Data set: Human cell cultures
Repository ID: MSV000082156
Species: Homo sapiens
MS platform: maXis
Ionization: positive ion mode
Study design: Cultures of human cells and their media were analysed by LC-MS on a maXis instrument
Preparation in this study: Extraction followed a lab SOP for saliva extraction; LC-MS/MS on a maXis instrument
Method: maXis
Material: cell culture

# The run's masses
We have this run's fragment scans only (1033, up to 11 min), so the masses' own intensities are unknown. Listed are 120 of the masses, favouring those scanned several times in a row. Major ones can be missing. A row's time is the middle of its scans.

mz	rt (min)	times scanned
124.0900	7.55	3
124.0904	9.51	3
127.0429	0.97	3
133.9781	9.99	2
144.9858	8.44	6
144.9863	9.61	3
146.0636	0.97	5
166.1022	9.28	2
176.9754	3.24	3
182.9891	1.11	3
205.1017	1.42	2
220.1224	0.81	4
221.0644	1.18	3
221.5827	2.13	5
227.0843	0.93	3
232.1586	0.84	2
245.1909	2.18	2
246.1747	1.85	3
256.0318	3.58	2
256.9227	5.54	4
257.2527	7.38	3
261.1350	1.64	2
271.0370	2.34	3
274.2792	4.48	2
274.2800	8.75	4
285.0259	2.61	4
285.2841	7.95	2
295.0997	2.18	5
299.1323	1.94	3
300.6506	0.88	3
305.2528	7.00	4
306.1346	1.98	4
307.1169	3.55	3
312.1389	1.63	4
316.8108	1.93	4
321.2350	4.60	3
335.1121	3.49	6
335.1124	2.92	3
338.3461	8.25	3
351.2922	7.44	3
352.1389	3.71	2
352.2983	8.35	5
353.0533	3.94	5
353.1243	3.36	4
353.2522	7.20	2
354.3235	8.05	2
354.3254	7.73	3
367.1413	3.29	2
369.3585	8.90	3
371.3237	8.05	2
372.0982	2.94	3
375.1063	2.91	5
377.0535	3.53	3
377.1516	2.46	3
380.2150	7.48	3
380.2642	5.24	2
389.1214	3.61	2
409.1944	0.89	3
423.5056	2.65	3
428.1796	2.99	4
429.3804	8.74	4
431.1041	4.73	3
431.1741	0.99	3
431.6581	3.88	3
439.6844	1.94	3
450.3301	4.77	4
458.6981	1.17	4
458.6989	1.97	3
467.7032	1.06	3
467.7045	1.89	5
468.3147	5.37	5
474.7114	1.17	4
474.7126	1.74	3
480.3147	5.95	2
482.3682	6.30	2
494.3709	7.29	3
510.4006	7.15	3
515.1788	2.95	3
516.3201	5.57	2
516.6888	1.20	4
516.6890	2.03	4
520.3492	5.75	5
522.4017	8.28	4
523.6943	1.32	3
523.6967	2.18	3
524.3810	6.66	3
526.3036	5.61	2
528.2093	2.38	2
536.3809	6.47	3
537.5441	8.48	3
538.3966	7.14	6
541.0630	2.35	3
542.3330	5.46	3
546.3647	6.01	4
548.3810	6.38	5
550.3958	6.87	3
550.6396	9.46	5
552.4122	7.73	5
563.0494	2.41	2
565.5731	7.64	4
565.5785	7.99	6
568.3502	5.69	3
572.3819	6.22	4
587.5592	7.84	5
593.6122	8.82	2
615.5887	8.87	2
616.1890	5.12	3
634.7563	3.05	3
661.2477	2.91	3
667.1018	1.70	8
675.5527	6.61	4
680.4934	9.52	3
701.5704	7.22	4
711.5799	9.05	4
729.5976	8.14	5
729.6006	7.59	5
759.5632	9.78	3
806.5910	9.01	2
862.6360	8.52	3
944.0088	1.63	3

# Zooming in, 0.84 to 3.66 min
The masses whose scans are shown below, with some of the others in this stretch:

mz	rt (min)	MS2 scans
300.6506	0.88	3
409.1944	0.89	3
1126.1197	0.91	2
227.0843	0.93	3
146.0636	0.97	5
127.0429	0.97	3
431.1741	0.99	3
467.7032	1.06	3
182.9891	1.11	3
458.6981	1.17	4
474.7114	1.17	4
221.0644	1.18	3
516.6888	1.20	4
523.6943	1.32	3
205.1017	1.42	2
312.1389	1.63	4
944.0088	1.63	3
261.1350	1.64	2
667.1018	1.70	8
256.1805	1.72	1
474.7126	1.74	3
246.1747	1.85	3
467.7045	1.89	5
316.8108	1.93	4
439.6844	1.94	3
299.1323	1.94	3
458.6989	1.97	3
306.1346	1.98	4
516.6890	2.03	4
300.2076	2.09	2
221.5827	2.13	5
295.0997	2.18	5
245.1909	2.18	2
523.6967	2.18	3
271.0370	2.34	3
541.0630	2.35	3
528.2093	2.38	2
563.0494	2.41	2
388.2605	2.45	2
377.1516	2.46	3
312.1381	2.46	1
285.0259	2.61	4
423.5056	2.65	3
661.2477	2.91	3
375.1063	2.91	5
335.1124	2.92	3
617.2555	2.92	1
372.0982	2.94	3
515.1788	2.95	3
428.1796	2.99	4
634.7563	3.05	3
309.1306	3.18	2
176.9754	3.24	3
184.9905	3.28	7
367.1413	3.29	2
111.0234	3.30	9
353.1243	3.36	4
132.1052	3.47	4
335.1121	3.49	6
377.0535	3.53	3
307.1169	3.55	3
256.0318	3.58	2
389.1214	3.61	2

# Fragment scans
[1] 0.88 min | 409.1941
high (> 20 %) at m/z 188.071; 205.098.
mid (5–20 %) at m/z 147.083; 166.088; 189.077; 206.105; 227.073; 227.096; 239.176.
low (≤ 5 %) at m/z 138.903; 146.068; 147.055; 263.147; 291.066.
The ion is C22H25N4O4+. (p = 0.99).
Peak assignments:
- 263.147: C19H19O+
- 227.073: C14H11O3+
- 205.098: C11H13N2O2+
- 188.071: C11H10NO2+
- 166.088: C9H12NO2+

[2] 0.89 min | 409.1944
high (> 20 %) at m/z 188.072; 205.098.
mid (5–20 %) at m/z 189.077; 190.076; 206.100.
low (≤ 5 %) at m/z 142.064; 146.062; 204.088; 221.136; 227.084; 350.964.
The ion is C22H25N4O4+. (p = 0.99). Class: Indoles and derivatives.
Peak assignments:
- 205.098: C11H13N2O2+
- 188.072: C11H10NO2+

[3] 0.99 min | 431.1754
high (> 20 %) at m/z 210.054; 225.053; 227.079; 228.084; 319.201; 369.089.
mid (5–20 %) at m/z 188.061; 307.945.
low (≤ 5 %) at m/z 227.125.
The ion is C22H24N4NaO4+. (p = 0.98).
Peak assignments:
- 225.053: C12H10NaO3+

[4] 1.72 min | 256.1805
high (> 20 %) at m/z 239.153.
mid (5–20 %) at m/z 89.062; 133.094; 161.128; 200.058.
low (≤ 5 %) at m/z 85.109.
Precursor loses NH3 to 239.153. Ranked ion formulas (unconfirmed): C16H22N3+, score 0.72. Top candidate: [M+H]+ of C16H21N3. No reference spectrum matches.

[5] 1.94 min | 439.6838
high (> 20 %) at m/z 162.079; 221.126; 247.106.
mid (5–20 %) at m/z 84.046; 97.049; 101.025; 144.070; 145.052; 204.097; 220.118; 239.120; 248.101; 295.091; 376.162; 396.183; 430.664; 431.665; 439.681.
Low-mass fragments fit 84.046 C4H6NO+. No confident formula. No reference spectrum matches.

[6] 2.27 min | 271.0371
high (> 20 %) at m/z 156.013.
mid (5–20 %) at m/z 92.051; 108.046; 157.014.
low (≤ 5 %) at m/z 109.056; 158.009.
[M+H]+ of C9H10N4O2S2: sulfamethizole, Cc1nnc(NS(=O)(=O)c2ccc(N)cc2)s1. (p = 0.94). Class: Benzene and substituted derivatives.
Possible structures for C9H10N4O2S2 [M+H]+ (probability):
- sulfamethizole, Cc1nnc(NS(=O)(=O)c2ccc(N)cc2)s1, p=94%
- not listed, p=6%
Peak assignments:
- 158.009: C6H8NS2+
- 156.013: C6H6NO2S+ from *S(=O)(=O)c1ccc(N)cc1
- 108.046: C6H6NO+
- 92.051: C6H6N+ from *c1ccc(N)cc1

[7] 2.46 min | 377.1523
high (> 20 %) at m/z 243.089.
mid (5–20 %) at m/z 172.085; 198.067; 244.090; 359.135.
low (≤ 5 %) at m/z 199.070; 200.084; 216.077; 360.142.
[M+H]+ of C17H20N4O6: Riboflavin, Cc1cc2nc3c(=O)[nH]c(=O)nc-3n(CC(O)C(O)C(O)CO)c2cc1C. (p = 0.95).
Possible structures for C17H20N4O6 [M+H]+ (probability):
- Riboflavin, Cc1cc2nc3c(=O)[nH]c(=O)nc-3n(CC(O)C(O)C(O)CO)c2cc1C, p=95%
- not listed, p=5%
Peak assignments:
- 359.135: C17H19N4O5+ (H2O lost)
- 216.077: C11H10N3O2+
- 198.067: C11H8N3O+

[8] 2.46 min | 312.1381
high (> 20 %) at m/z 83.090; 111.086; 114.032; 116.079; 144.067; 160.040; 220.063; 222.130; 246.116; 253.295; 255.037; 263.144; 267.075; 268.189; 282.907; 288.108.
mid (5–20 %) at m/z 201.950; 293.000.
Ranked ion formulas (unconfirmed): C17H18N3O3+, score 0.09; C15H23NO4P+, score 0.08. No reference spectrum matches.

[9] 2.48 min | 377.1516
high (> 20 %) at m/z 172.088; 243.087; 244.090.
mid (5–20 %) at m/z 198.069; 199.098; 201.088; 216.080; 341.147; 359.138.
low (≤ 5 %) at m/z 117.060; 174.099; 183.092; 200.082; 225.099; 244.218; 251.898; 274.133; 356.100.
[M+H]+ of C17H20N4O6: Riboflavin, Cc1cc2nc3c(=O)[nH]c(=O)nc-3n(CC(O)C(O)C(O)CO)c2cc1C. (p = 0.93). Class: Pteridines and derivatives.
Possible structures for C17H20N4O6 [M+H]+ (probability):
- Riboflavin, Cc1cc2nc3c(=O)[nH]c(=O)nc-3n(CC(O)C(O)C(O)CO)c2cc1C, p=93%
- not listed, p=7%
Peak assignments:
- 359.138: C17H19N4O5+ (H2O lost)
- 216.080: C16H10N+
- 201.088: C8H13N2O4+
- 172.088: C10H10N3+

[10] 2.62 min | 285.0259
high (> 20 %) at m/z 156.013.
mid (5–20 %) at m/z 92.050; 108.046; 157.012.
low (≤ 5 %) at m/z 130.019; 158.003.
[M+H]+ of C10H9ClN4O2S: Sulfachloropyridazine, Nc1ccc(S(=O)(=O)Nc2ccc(Cl)nn2)cc1. (p = 0.91). Class: Benzene and substituted derivatives.
Possible structures for C10H9ClN4O2S [M+H]+ (probability):
- Sulfachloropyridazine, Nc1ccc(S(=O)(=O)Nc2ccc(Cl)nn2)cc1, p=91%
- Sulfaclozine, Nc1ccc(S(=O)(=O)Nc2cncc(Cl)n2)cc1, p=4%
- not listed, p=5%
Peak assignments:
- 156.013: C6H6NO2S+ from *S(=O)(=O)c1ccc(N)cc1
- 108.046: C6H6NO+
- 92.050: C6H6N+ from *c1ccc(N)cc1

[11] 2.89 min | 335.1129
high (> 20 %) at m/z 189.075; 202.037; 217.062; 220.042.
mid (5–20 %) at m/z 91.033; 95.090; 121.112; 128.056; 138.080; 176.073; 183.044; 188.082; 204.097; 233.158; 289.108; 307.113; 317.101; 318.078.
Precursor loses H2O to 317.101, CH2O2 to 289.108. No confident formula. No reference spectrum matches.

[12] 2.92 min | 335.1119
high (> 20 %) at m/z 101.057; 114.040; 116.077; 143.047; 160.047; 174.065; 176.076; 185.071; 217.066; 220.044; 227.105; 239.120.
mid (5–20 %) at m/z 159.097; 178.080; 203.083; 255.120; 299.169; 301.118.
Likely Penicillin G, CC1(C)SC2C(NC(=O)Cc3ccccc3)C(=O)N2C1C(=O)O or a close isomer (C16H18N2O4S, [M+H]+). This scan alone may not settle the call. (p = 0.75).
Peak assignments:
- 301.118: C16H17N2O4+ (H2S lost)
- 227.105: C10H15N2O4+
- 220.044: C11H10NO2S+
- 217.066: C8H13N2O3S+
- 203.083: C11H11N2O2+
- 185.071: C11H9N2O+
- 176.076: C7H14NO2S+
- 143.047: C5H7N2O3+

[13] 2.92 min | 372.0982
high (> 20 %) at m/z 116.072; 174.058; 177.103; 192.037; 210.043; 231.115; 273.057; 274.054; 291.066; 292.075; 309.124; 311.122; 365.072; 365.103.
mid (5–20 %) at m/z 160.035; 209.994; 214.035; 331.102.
Ranked ion formulas (unconfirmed): C16H17F3N3O2S+, score 0.87. Top candidate: [M+H]+ of C16H16F3N3O2S. Assuming C16H17F3N3O2S+: peaks explained: 309.124 C16H16F3N2O+, 273.057 C13H12F3OS+, 231.115 C13H15N2O2+, 116.072 C5H10NO2+. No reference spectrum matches.

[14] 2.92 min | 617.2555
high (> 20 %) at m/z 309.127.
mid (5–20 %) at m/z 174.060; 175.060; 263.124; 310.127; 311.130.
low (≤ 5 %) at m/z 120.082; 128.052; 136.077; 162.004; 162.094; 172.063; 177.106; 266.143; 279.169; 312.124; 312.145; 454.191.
The ion is C30H41N4O6S2+. (p = 0.96).
Peak assignments:
- 174.060: C7H12NO2S+

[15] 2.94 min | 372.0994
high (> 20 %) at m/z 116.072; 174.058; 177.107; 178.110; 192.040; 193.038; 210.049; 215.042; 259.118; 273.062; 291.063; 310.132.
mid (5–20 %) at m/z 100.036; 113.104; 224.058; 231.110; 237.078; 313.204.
Ranked ion formulas (unconfirmed): C16H17F3N3O2S+, score 0.84. Top candidate: [M+H]+ of C16H16F3N3O2S. Assuming C16H17F3N3O2S+: fragment formulas: 231.110 C11H14F3N2+, 224.058 C8H12F2NO2S+, 116.072 C5H10NO2+, 100.036 C2H5F3N+. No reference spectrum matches.

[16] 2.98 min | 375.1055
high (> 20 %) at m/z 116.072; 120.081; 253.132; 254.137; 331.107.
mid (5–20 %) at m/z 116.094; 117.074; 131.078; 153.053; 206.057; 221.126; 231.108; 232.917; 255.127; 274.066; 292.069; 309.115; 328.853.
Tentative composition C16H20N2NaO5S+. This scan alone may not settle the call. (p = 0.71).
Possible structures for C16H20N2O5S [M+Na]+ (probability):
- Benzylpenicilloic acid, CC1(C)SC(C(NC(=O)Cc2ccccc2)C(=O)O)NC1C(=O)O, p=34%
- CC(C)(S)C(NC=C(NC(=O)Cc1ccccc1)C(=O)O)C(=O)O, p=6%
- CC1(C)C(C(=O)O)N2C(=O)C(NC(=O)Cc3ccccc3)C2[SH]1O, p=3%
- not listed, p=57%
Peak assignments:
- 331.107: C15H20N2NaO3S+ (CO2 lost)
- 253.132: C14H18N2NaO+
- 206.057: C12H9NNaO+
- 116.072: C5H10NO2+

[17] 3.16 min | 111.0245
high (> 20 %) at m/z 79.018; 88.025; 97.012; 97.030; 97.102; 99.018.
No confident formula. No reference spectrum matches.

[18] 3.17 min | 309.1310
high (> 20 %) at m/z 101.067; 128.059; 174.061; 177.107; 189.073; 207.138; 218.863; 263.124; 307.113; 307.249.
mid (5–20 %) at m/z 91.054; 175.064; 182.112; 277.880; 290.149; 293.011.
Precursor loses CH2O2 to 263.124. Ranked ion formulas (unconfirmed): C15H21N2O3S+, score 0.18. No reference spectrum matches.

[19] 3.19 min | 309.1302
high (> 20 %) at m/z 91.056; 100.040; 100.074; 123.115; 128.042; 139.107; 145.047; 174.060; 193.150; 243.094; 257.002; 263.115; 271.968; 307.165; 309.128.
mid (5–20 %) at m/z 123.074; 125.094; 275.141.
Precursor loses H2S to 275.141. Low-mass fragments fit 100.040 C4H6NO2+. No confident formula. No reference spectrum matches.

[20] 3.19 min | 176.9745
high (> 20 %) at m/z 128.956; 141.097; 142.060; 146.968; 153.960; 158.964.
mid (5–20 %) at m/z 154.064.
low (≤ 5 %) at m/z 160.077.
Reads as inorganic or metal-containing ion. This scan alone may not settle the call. (p = 0.76)

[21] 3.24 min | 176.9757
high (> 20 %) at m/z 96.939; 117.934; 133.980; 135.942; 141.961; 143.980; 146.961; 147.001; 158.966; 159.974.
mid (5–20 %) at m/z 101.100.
Reads as inorganic or metal-containing ion. This scan alone may not settle the call. (p = 0.78)

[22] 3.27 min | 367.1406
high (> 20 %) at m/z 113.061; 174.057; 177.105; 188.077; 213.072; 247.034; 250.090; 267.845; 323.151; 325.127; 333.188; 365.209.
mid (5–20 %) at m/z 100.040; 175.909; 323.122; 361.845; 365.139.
Precursor loses C2H2O to 325.127, CO2 to 323.151. Low-mass fragments fit 100.040 C4H6NO2+. No confident formula. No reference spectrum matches.

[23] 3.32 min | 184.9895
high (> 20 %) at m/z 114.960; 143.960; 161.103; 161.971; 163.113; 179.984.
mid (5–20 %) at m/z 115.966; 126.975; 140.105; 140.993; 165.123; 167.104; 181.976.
Reads as inorganic or metal-containing ion. This scan alone may not settle the call. (p = 0.66)

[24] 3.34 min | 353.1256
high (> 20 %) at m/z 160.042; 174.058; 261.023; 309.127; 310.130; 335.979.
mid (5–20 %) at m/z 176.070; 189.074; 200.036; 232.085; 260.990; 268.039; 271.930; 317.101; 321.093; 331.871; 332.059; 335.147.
Precursor loses 2 H2O to 317.101. No confident formula. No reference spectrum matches.

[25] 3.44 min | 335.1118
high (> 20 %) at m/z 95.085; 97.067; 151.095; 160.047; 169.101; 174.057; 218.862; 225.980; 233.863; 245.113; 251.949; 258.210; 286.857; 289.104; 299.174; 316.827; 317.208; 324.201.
Tentative composition C16H19N2O4S+. This scan alone may not settle the call.

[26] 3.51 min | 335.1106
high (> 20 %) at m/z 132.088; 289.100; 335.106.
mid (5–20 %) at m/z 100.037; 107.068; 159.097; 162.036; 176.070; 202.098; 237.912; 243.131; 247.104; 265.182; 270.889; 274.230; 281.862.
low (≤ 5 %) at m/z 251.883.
Tentative composition C16H19N2O4S+. This scan alone may not settle the call.

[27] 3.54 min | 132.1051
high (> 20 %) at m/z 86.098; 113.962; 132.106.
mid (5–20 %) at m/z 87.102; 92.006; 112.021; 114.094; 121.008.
Precursor loses H2O to 114.094, CH2O2 to 86.098. Low-mass fragments fit 114.094 C6H12NO+, 86.098 C5H12N+. No confident formula. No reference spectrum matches.

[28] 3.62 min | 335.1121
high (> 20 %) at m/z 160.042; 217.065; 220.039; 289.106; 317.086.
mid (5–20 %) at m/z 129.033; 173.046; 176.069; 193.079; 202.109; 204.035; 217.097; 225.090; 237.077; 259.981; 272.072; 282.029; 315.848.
Precursor loses CH2O2 to 289.106. No confident formula. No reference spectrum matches.

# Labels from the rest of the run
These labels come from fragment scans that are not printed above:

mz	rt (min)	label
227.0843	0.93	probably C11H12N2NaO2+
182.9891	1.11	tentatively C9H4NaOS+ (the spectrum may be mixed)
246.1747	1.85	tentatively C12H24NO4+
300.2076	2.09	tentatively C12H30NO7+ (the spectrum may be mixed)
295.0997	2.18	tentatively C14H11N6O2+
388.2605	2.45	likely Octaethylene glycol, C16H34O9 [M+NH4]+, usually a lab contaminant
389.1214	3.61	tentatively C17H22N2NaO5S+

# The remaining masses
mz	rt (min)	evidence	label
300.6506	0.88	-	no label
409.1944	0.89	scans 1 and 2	C22H25N4O4+
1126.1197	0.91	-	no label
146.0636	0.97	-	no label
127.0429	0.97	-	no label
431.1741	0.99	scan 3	C22H24N4NaO4+
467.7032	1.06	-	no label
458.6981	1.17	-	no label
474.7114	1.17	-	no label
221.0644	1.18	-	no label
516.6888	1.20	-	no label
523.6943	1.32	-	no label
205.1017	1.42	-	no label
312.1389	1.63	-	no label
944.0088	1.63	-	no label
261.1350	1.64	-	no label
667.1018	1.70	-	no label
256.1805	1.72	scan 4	no label
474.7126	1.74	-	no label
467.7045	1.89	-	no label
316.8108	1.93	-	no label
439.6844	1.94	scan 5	no label
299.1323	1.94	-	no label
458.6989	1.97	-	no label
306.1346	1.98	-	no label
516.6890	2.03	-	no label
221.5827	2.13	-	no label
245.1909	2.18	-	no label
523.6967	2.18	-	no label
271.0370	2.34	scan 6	sulfamethizole, C9H10N4O2S2 [M+H]+, often an added standard
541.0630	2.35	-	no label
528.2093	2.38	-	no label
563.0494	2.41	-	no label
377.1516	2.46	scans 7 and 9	Riboflavin, C17H20N4O6 [M+H]+
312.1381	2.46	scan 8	no label
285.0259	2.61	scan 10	Sulfachloropyridazine, C10H9ClN4O2S [M+H]+, often an added standard
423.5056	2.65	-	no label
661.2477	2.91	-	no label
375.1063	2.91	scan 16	tentatively C16H20N2NaO5S+
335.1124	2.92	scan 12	likely Penicillin G or an isomer, C16H18N2O4S [M+H]+
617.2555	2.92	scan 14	C30H41N4O6S2+
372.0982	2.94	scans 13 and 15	no label
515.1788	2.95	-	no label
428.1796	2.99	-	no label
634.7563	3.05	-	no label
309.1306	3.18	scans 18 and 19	no label
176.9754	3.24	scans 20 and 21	probably an inorganic or metal-containing ion
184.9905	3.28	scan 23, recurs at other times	probably an inorganic or metal-containing ion (perhaps background, or a peak's tail)
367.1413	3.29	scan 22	no label
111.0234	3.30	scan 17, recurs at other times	no label (perhaps background, or a peak's tail)
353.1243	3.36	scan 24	no label
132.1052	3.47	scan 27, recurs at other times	no label (perhaps background, or a peak's tail)
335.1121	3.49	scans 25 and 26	tentatively C16H19N2O4S+
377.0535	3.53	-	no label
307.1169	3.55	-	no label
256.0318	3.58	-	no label